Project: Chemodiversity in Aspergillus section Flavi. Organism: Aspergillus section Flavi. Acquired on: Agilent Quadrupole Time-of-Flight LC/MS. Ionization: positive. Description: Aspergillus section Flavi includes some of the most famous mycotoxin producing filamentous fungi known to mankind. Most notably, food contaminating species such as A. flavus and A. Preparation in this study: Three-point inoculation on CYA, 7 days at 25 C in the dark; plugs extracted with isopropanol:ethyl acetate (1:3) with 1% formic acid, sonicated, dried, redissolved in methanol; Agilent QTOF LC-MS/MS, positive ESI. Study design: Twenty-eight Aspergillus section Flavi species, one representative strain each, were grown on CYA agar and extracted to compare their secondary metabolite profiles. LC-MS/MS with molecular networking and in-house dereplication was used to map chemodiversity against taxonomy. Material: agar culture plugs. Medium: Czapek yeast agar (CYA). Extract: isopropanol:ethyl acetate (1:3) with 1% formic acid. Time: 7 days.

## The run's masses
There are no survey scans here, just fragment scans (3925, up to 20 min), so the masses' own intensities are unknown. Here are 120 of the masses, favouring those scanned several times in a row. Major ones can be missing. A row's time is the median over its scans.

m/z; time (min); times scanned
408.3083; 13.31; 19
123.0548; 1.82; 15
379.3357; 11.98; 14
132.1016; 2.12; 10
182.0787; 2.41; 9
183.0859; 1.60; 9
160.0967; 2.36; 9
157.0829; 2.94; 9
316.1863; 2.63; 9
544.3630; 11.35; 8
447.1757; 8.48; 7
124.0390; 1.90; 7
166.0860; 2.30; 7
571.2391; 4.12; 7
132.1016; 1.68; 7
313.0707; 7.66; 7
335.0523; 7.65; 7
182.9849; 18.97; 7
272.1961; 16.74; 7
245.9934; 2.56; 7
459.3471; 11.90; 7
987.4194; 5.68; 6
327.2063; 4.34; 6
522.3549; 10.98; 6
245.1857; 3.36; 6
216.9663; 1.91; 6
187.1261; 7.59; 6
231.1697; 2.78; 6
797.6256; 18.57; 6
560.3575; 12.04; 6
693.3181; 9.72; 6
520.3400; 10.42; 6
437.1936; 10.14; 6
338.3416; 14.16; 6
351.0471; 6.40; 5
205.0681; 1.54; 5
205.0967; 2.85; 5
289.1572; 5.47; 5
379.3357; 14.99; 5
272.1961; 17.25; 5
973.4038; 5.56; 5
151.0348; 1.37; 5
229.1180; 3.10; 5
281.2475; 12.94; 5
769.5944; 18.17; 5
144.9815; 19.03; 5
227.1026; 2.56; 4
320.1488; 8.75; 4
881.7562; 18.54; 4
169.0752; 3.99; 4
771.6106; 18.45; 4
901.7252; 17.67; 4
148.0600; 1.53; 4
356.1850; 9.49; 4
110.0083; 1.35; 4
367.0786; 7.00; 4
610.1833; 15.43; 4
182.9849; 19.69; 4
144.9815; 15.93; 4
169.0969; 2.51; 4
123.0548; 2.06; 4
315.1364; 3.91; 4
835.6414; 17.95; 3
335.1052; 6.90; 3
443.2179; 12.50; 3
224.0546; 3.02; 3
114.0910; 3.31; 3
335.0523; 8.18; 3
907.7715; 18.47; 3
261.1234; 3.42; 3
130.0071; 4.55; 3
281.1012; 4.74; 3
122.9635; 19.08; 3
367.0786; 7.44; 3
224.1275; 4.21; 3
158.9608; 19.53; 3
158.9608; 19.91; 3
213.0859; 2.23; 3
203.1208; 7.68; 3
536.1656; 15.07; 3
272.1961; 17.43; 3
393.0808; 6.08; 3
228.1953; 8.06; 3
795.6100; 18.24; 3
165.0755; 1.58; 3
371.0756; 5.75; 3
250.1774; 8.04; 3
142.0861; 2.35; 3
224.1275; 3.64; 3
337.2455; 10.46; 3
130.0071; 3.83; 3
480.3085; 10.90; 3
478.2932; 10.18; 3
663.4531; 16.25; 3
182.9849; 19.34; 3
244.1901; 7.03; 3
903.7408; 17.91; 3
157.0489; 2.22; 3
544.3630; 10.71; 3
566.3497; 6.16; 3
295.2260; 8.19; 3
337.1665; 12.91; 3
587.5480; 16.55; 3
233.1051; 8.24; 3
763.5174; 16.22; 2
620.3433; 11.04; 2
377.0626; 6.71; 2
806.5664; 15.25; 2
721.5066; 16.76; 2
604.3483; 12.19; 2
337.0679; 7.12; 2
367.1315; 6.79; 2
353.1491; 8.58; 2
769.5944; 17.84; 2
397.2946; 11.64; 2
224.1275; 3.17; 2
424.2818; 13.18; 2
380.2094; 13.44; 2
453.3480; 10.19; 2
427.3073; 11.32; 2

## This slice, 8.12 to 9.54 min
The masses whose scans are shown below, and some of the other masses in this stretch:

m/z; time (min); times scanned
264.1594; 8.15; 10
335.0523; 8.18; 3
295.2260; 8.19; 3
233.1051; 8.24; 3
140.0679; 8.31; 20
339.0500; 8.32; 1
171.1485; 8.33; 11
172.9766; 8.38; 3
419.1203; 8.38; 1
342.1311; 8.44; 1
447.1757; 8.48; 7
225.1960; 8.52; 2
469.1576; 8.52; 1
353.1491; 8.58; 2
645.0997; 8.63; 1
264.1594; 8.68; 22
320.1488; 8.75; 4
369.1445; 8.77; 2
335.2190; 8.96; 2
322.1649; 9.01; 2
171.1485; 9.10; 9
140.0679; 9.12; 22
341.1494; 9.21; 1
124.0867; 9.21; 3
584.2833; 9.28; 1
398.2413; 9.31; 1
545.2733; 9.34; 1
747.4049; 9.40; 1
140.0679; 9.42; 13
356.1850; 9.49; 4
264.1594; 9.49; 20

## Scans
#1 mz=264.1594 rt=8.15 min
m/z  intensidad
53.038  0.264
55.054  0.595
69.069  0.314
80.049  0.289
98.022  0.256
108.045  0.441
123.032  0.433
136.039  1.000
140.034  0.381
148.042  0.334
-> Ion formula probably C15H22NO3+.
Peak assignments:
  53.038: C4H5+
  55.054: C4H7+
  69.069: C5H9+ loss of C10H13NO3
  80.049: C5H6N+ loss of C10H16O3
  108.045: C6H6NO+ loss of C9H16O2
  123.032: C6H5NO2+•
  136.039: C7H6NO2+ loss of C8H16O
  140.034: C6H6NO3+ loss of C9H16

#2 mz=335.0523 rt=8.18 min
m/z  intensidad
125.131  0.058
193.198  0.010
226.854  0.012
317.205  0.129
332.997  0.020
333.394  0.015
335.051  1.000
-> Ion formula probably C17H12NaO6+. This scan alone may not settle the call.

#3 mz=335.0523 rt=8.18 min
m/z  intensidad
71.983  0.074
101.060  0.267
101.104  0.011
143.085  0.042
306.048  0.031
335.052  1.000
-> Ion formula probably C17H12NaO6+. This scan alone may not settle the call.

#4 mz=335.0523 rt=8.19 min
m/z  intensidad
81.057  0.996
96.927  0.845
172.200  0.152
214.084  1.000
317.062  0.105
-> Ion formula probably C17H12NaO6+. This scan alone may not settle the call. Some main peaks are unassigned, so the spectrum may be mixed.

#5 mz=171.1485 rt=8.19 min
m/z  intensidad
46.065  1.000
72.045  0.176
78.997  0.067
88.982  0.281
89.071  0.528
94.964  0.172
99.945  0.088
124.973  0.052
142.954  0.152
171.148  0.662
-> Likely formula C9H18N2O ([M+H]+, ion C9H19N2O+). This scan alone may not settle the call.
Peak assignments:
  46.065: C2H8N+ loss of C7H11NO
  72.045: C3H6NO+ loss of C6H13N
  89.071: C3H9N2O+ loss of C6H10
  171.148: precursor
Structure candidates for C9H18N2O [M+H]+, most likely first:
  3-Cyclohexyl-1,1-dimethylurea, CN(C)C(=O)NC1CCCCC1, p=35%
  other, p=65%

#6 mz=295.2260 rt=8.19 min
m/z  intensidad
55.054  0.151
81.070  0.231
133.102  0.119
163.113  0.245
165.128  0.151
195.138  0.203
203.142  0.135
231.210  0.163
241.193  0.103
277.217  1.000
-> Ion formula C18H31O3+; adduct and structure open.

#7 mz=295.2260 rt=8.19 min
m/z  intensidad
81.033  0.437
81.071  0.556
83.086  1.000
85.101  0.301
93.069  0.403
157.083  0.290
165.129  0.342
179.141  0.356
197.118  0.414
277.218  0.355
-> Ion formula C18H31O3+; adduct and structure open.
Peak assignments:
  81.033: C5H5O+
  83.086: C6H11+
  85.101: C6H13+
  93.069: C7H9+

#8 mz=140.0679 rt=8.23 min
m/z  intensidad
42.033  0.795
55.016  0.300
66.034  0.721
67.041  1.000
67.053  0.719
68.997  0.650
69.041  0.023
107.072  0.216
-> Likely formula C5H11NO2 ([M+Na]+, ion C5H11NNaO2+). This scan alone may not settle the call.
Peak assignments:
  42.033: C2H4N+ loss of C3H7NaO2
  55.016: CH4NaO+ loss of C4H7NO
  66.034: C4H4N+
Structure candidates for C5H11NO2 [M+Na]+, most likely first:
  VALINE, CC(C)C(N)C(=O)O, p=24%
  4-aminopentanoic acid, CC(N)CCC(=O)O, p=5%
  Isovaline, CCC(C)(N)C(=O)O, p=4%
  other, p=67%

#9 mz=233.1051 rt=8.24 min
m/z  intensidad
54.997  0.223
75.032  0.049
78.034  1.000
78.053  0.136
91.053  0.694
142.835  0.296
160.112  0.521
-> Small ions: 160.112 C11H14N+, 78.034 C5H4N+.

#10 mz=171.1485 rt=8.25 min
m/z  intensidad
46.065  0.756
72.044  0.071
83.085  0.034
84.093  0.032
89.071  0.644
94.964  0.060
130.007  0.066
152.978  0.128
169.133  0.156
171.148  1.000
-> [M+H]+ of C9H18N2O; best candidate, uncertain: 3-Cyclohexyl-1,1-dimethylurea, CN(C)C(=O)NC1CCCCC1. Likely class: Organic carbonic acids and derivatives.
Peak assignments:
  46.065: C2H8N+ loss of C7H11NO
  72.044: C3H6NO+ loss of C6H13N
  83.085: C6H11+ loss of C3H8N2O
  89.071: C3H9N2O+ loss of C6H10
  171.148: precursor
Structure candidates for C9H18N2O [M+H]+, most likely first:
  3-Cyclohexyl-1,1-dimethylurea, CN(C)C(=O)NC1CCCCC1, p=69%
  other, p=31%

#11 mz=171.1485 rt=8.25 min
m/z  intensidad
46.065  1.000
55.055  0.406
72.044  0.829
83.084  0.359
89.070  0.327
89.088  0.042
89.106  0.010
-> [M+H]+ of C9H18N2O, probably 3-Cyclohexyl-1,1-dimethylurea, CN(C)C(=O)NC1CCCCC1. Likely class: Organic carbonic acids and derivatives.
Peak assignments:
  46.065: C2H8N+ loss of C7H11NO
  55.055: C4H7+ loss of C5H12N2O
  72.044: C3H6NO+ loss of C6H13N
  89.070: C3H9N2O+ loss of C6H10
Structure candidates for C9H18N2O [M+H]+, most likely first:
  3-Cyclohexyl-1,1-dimethylurea, CN(C)C(=O)NC1CCCCC1, p=74%
  other, p=26%

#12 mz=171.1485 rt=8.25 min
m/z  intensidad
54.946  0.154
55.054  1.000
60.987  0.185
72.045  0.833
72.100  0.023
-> Likely formula C9H18N2O ([M+H]+, ion C9H19N2O+).
Peak assignments:
  55.054: C4H7+ loss of C5H12N2O
  72.045: C3H6NO+ loss of C6H13N
Structure candidates for C9H18N2O [M+H]+, most likely first:
  1-Cyclohexyl-3-ethylurea, CCNC(=O)NC1CCCCC1, p=28%
  3-Cyclohexyl-1,1-dimethylurea, CN(C)C(=O)NC1CCCCC1, p=5%
  other, p=67%

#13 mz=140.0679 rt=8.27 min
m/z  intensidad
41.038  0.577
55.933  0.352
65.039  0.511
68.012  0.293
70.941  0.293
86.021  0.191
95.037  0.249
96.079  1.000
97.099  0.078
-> Ion formula probably C5H11NNaO2+. This scan alone may not settle the call.

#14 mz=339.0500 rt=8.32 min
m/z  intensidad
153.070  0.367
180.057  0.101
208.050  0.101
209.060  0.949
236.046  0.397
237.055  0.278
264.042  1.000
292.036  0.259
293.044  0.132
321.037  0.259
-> Likely formula C18H10O7 ([M+H]+, ion C18H11O7+).
Peak assignments:
  180.057: C13H8O+•
  209.060: C14H9O2+ loss of C4H2O5
  236.046: C15H8O3+•
  237.055: C15H9O3+ loss of C3H2O4
  293.044: C17H9O5+ loss of CH2O2

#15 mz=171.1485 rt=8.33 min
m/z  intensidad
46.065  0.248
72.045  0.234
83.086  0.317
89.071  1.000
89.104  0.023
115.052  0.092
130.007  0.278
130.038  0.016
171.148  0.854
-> [M+H]+ of C9H18N2O, probably 3-Cyclohexyl-1,1-dimethylurea, CN(C)C(=O)NC1CCCCC1.
Peak assignments:
  46.065: C2H8N+ loss of C7H11NO
  72.045: C3H6NO+ loss of C6H13N
  83.086: C6H11+ (piece *C1CCCCC1)
  89.071: C3H9N2O+ loss of C6H10
  171.148: precursor
Structure candidates for C9H18N2O [M+H]+, most likely first:
  3-Cyclohexyl-1,1-dimethylurea, CN(C)C(=O)NC1CCCCC1, p=70%
  other, p=30%

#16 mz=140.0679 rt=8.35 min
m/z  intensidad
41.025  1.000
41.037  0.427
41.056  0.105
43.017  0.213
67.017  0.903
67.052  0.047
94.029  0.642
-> Likely formula C5H11NO2 ([M+Na]+, ion C5H11NNaO2+). This scan alone may not settle the call.
Peak assignments:
  67.017: C4H3O+
Structure candidates for C5H11NO2 [M+Na]+, most likely first:
  Amyl nitrite, CC(C)CCON=O, p=14%
  Isovaline, CCC(C)(N)C(=O)O, p=3%
  other, p=83%

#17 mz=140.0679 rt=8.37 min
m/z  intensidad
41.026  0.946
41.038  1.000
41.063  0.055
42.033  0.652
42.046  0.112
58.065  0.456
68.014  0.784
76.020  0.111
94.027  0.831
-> Tentatively VALINE, CC(C)C(N)C(=O)O or a related isomer (C5H11NO2, [M+Na]+). This scan alone may not settle the call.
Peak assignments:
  41.038: C3H5+ loss of C2H6NNaO2
  42.033: C2H4N+ loss of C3H7NaO2
  58.065: C3H8N+ loss of C2H3NaO2

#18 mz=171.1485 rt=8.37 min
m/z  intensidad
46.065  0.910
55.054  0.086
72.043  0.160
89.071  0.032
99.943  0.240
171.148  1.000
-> Likely formula C9H18N2O ([M+H]+, ion C9H19N2O+).
Peak assignments:
  46.065: C2H8N+ loss of C7H11NO
  55.054: C4H7+ loss of C5H12N2O
  171.148: precursor

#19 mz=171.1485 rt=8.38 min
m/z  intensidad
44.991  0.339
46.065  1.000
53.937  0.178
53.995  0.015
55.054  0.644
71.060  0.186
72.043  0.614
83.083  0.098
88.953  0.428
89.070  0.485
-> Likely formula C9H18N2O ([M+H]+, ion C9H19N2O+). This scan alone may not settle the call.
Peak assignments:
  46.065: C2H8N+ loss of C7H11NO
  55.054: C4H7+ loss of C5H12N2O
  71.060: C3H7N2+ loss of C6H12O
  72.043: C3H6NO+ loss of C6H13N
  89.070: C3H9N2O+ loss of C6H10
Structure candidates for C9H18N2O [M+H]+, most likely first:
  3-Cyclohexyl-1,1-dimethylurea, CN(C)C(=O)NC1CCCCC1, p=32%
  other, p=68%

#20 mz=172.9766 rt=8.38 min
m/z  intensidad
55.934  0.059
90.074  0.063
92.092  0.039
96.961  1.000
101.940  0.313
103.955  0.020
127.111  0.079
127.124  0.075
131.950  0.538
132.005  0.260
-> Likely inorganic or metal-containing ion.

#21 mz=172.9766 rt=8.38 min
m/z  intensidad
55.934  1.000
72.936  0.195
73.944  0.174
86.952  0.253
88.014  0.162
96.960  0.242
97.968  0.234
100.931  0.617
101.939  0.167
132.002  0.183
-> Likely inorganic or metal-containing ion.

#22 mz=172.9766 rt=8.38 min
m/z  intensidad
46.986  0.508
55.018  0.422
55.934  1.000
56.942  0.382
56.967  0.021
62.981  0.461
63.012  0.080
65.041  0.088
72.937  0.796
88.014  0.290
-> Likely inorganic or metal-containing ion.

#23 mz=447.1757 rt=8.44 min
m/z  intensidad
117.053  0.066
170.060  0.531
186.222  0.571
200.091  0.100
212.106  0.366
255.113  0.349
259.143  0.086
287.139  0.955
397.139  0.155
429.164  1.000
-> Neutral losses: H2O to 429.164.

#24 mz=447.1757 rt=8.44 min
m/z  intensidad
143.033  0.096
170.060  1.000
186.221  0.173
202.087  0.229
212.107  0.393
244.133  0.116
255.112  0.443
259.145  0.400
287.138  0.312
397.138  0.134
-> Ion formula probably C22H27N2O8+.
Peak assignments:
  143.033: C6H7O4+
  170.060: C11H8NO+
  202.087: C12H12NO2+
  212.107: C14H14NO+
  244.133: C15H18NO2+
  255.112: C15H15N2O2+ loss of C7H12O6
  287.138: C16H19N2O3+ loss of C6H8O5
  397.138: C21H21N2O6+

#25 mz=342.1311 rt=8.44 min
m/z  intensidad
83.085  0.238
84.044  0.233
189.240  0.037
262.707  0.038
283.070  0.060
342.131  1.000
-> Ion formula probably C17H21NNaO5+.
Peak assignments:
  83.085: C6H11+
  84.044: C4H6NO+
  342.131: precursor
Structure candidates for C17H21NO5 [M+Na]+, most likely first:
  proquinolate, COC(=O)c1cnc2cc(OC(C)C)c(OC(C)C)cc2c1O, p=14%
  other, p=86%

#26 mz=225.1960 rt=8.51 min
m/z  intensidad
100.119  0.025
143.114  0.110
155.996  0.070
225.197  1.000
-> Ion formula probably C13H25N2O+.

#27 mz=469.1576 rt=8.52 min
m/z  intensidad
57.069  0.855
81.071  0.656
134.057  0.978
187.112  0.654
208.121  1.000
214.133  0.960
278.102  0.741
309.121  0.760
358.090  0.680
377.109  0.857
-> Ion formula probably C22H26N2NaO8+. Another ion of the same compound would help confirm this.
Peak assignments:
  57.069: C4H9+
  134.057: C6H9NNaO+
  187.112: C13H15O+
  278.102: C14H16NO5+ loss of C8H10NNaO3
  309.121: C16H18N2NaO3+ loss of C6H8O5
  358.090: C16H17NNaO7+ loss of C6H9NO
  377.109: C19H18N2NaO5+ loss of C3H8O3

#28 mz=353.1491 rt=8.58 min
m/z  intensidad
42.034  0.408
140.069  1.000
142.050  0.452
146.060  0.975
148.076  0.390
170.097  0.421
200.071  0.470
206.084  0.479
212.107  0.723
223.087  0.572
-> Likely formula C20H20N2O4 ([M+H]+, ion C20H21N2O4+).
Peak assignments:
  42.034: C2H4N+
  142.050: C6H8NO3+
  146.060: C9H8NO+
  148.076: C9H10NO+
  200.071: C12H10NO2+ loss of C8H11NO2
  206.084: C14H10N2+•
  212.107: C14H14NO+ loss of C6H7NO3
  223.087: C14H11N2O+ loss of C6H10O3

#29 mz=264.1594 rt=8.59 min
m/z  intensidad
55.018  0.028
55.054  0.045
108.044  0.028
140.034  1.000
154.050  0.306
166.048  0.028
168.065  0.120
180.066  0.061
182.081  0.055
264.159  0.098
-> Likely formula C15H21NO3 ([M+H]+, ion C15H22NO3+).
Peak assignments:
  55.054: C4H7+
  140.034: C6H6NO3+ loss of C9H16
  154.050: C7H8NO3+ loss of C8H14
  168.065: C8H10NO3+ loss of C7H12
  182.081: C9H12NO3+ loss of C6H10
  264.159: precursor
Structure candidates for C15H21NO3 [M+H]+, most likely first:
  Pyridoxatin, C=CC1CC(C)CC(C)C1c1c(O)ccn(O)c1=O, p=38%
  CC1CCC2C(C1)c1c(ccn(O)c1=O)OC2(C)C, p=11%
  C=C(C)C1CCC(C)CC1c1c(O)ccn(O)c1=O, p=7%
  CC1CC(C)C2c3c(ccn(O)c3=O)OC(C)C2C1 (in silico), p=5%
  other, p=39%

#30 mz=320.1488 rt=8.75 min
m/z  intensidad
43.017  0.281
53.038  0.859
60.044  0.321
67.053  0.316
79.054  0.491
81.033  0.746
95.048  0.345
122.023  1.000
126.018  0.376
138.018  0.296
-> Likely formula C17H21NO5 ([M+H]+, ion C17H22NO5+).
Peak assignments:
  43.017: C2H3O+
  53.038: C4H5+
  60.044: C2H6NO+
  67.053: C5H7+
  79.054: C6H7+
  81.033: C5H5O+
  95.048: C6H7O+
  122.023: C6H4NO2+ loss of C11H18O3
  126.018: C5H4NO3+ loss of C12H18O2
  138.018: C6H4NO3+ loss of C11H18O2
Structure candidates for C17H21NO5 [M+H]+, most likely first:
  CCCCCC=CC=Cc1oc2c(c(=O)c1O)C(=O)NC2CO (in silico), p=15%
  other, p=85%

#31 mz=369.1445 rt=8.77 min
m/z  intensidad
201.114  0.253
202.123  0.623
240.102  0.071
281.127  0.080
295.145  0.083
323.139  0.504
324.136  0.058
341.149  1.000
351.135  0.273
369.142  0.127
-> Likely formula C20H20N2O5 ([M+H]+, ion C20H21N2O5+).
Peak assignments:
  201.114: C13H15NO+•
  202.123: C13H16NO+ loss of C7H5NO4
  323.139: C19H19N2O3+ loss of CH2O2
  341.149: C19H21N2O4+ loss of CO
  369.142: precursor

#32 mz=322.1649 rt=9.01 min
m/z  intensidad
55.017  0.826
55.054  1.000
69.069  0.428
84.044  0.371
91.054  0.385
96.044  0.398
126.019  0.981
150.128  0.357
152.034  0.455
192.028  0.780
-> Likely formula C17H23NO5 ([M+H]+, ion C17H24NO5+). This scan alone may not settle the call.
Peak assignments:
  55.017: C3H3O+
  55.054: C4H7+
  69.069: C5H9+
  84.044: C4H6NO+
  91.054: C7H7+
  96.044: C5H6NO+
  126.019: C5H4NO3+ loss of C12H20O2
  150.128: C10H16N+ loss of C7H8O5
  152.034: C7H6NO3+ loss of C10H18O2
  192.028: C9H6NO4+ loss of C8H18O
Structure candidates for C17H23NO5 [M+H]+, most likely first:
  CCCCCCCC=Cc1oc2c(c(=O)c1O)C(=O)NC2CO (in silico), p=17%
  other, p=83%

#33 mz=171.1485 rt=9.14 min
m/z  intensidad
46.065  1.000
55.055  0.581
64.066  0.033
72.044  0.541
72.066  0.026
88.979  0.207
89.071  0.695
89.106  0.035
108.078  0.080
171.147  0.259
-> [M+H]+ of C9H18N2O, probably 3-Cyclohexyl-1,1-dimethylurea, CN(C)C(=O)NC1CCCCC1.
Peak assignments:
  46.065: C2H8N+ loss of C7H11NO
  55.055: C4H7+ loss of C5H12N2O
  72.044: C3H6NO+ loss of C6H13N
  89.071: C3H9N2O+ loss of C6H10
  171.147: precursor
Structure candidates for C9H18N2O [M+H]+, most likely first:
  3-Cyclohexyl-1,1-dimethylurea, CN(C)C(=O)NC1CCCCC1, p=73%
  other, p=27%

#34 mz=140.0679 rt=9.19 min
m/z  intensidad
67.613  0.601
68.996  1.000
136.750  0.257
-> Ion formula probably C5H11NNaO2+. This scan alone may not settle the call.

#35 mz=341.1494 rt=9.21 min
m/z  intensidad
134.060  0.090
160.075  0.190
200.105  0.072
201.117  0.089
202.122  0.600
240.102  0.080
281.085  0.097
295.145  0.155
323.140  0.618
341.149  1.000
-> Likely formula C19H20N2O4 ([M+H]+, ion C19H21N2O4+).
Peak assignments:
  134.060: C8H8NO+
  160.075: C10H10NO+ loss of C9H11NO3
  202.122: C13H16NO+ loss of C6H5NO3
  240.102: C15H14NO2+ loss of C4H7NO2
  341.149: precursor
Structure candidates for C19H20N2O4 [M+H]+, most likely first:
  CC(=O)C1=C(O)C2C3C(=O)c4c(N)cccc4CC3C(C)(C)N2C1=O (in silico), p=22%
  other, p=78%

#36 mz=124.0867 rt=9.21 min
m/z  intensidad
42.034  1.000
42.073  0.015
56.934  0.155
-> [M+H]+ of C6H9N3; best candidate, uncertain: 3,3'-Iminobispropanenitrile, N#CCCNCCC#N. This scan alone may not settle the call.
Peak assignments:
  42.034: C2H4N+ loss of C4H6N2
Structure candidates for C6H9N3 [M+H]+, most likely first:
  3,3'-Iminobispropanenitrile, N#CCCNCCC#N, p=59%
  2,5-dimethylpyrimidin-4-amine, Cc1ncc(C)c(N)n1, p=9%
  other, p=32%

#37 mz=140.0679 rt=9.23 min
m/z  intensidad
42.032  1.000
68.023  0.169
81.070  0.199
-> Ion formula probably C5H11NNaO2+. This scan alone may not settle the call. Some main peaks are unassigned, so the spectrum may be mixed.

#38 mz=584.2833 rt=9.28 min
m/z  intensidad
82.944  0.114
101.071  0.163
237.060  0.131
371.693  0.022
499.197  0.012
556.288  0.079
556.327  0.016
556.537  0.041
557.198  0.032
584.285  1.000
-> Neutral losses: CO to 556.288. Small ions: 101.071 C4H9N2O+.

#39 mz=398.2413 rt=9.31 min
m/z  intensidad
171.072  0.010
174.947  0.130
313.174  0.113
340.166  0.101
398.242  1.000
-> Ion formula probably C23H32N3O3+. This scan alone may not settle the call.

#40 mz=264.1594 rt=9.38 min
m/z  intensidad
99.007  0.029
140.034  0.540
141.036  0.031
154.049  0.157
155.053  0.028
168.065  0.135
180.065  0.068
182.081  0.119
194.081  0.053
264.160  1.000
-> Likely formula C15H21NO3 ([M+H]+, ion C15H22NO3+).
Peak assignments:
  99.007: C4H3O3+ loss of C11H19N
  140.034: C6H6NO3+ loss of C9H16
  154.049: C7H8NO3+ loss of C8H14
  168.065: C8H10NO3+ loss of C7H12
  180.065: C9H10NO3+ loss of C6H12
  182.081: C9H12NO3+ loss of C6H10
  194.081: C10H12NO3+ loss of C5H10
  264.160: precursor
Structure candidates for C15H21NO3 [M+H]+, most likely first:
  Pyridoxatin, C=CC1CC(C)CC(C)C1c1c(O)ccn(O)c1=O, p=38%
  CC1CCC2C(C1)c1c(ccn(O)c1=O)OC2(C)C, p=11%
  C=C(C)C1CCC(C)CC1c1c(O)ccn(O)c1=O, p=7%
  CC1CC(C)C2c3c(ccn(O)c3=O)OC(C)C2C1 (in silico), p=5%
  other, p=39%

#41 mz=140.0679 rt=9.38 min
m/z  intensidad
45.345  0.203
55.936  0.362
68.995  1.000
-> Likely formula C5H11NO2 ([M+Na]+, ion C5H11NNaO2+). This scan alone may not settle the call.
Peak assignments:
  68.995: CH2NaO2+ loss of C4H9N
Structure candidates for C5H11NO2 [M+Na]+, most likely first:
  VALINE, CC(C)C(N)C(=O)O, p=18%
  Isovaline, CCC(C)(N)C(=O)O, p=9%
  CNC(C)(C)C(=O)O, p=7%
  other, p=66%

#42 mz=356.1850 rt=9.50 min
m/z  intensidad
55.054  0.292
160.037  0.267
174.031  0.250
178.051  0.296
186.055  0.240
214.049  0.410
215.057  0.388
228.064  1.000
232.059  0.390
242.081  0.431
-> Ion formula C21H26NO4+; adduct and structure open.
Peak assignments:
  55.054: C4H7+
  174.031: C10H6O3+•
  186.055: C11H8NO2+ loss of C10H18O2
  214.049: C12H8NO3+ loss of C9H18O
  215.057: C12H9NO3+•
  242.081: C14H12NO3+ loss of C7H14O

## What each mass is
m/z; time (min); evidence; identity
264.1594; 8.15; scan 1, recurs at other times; tentatively C15H22NO3+ (perhaps background, or a peak's tail)
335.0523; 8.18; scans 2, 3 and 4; tentatively C17H12NaO6+
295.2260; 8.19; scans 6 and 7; probably C18H31O3+
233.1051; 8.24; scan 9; not assigned
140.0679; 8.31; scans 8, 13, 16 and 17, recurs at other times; tentatively VALINE or an isomer, C5H11NO2 [M+Na]+ (perhaps background, or a peak's tail)
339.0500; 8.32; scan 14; probably C18H10O7 [M+H]+
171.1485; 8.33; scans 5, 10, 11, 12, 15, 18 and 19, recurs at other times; likely 3-Cyclohexyl-1,1-dimethylurea, C9H18N2O [M+H]+ (perhaps background, or a peak's tail)
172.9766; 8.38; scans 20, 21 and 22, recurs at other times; probably an inorganic or metal-containing ion (perhaps background, or a peak's tail)
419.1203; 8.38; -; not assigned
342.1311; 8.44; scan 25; tentatively C17H21NNaO5+
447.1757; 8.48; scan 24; tentatively C22H27N2O8+
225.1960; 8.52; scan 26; tentatively C13H25N2O+
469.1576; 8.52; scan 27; tentatively C22H26N2NaO8+
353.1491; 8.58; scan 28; probably C20H20N2O4 [M+H]+
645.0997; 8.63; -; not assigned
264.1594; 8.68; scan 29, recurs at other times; probably C15H21NO3 [M+H]+ (perhaps background, or a peak's tail)
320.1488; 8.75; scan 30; probably C17H21NO5 [M+H]+
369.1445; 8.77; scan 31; probably C20H20N2O5 [M+H]+
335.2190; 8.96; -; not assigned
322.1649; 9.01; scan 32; probably C17H23NO5 [M+H]+
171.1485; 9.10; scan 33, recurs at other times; likely 3-Cyclohexyl-1,1-dimethylurea, C9H18N2O [M+H]+ (perhaps background, or a peak's tail)
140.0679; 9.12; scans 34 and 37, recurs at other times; tentatively C5H11NNaO2+ (perhaps background, or a peak's tail)
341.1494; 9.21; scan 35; probably C19H20N2O4 [M+H]+
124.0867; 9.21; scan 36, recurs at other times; tentatively 3,3'-Iminobispropanenitrile, C6H9N3 [M+H]+ (perhaps background, or a peak's tail)
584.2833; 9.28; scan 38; not assigned
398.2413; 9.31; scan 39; tentatively C23H32N3O3+
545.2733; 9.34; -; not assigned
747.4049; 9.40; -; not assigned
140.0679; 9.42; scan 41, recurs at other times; probably C5H11NO2 [M+Na]+ (perhaps background, or a peak's tail)
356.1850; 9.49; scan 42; C21H26NO4+
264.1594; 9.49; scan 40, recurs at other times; probably C15H21NO3 [M+H]+ (perhaps background, or a peak's tail)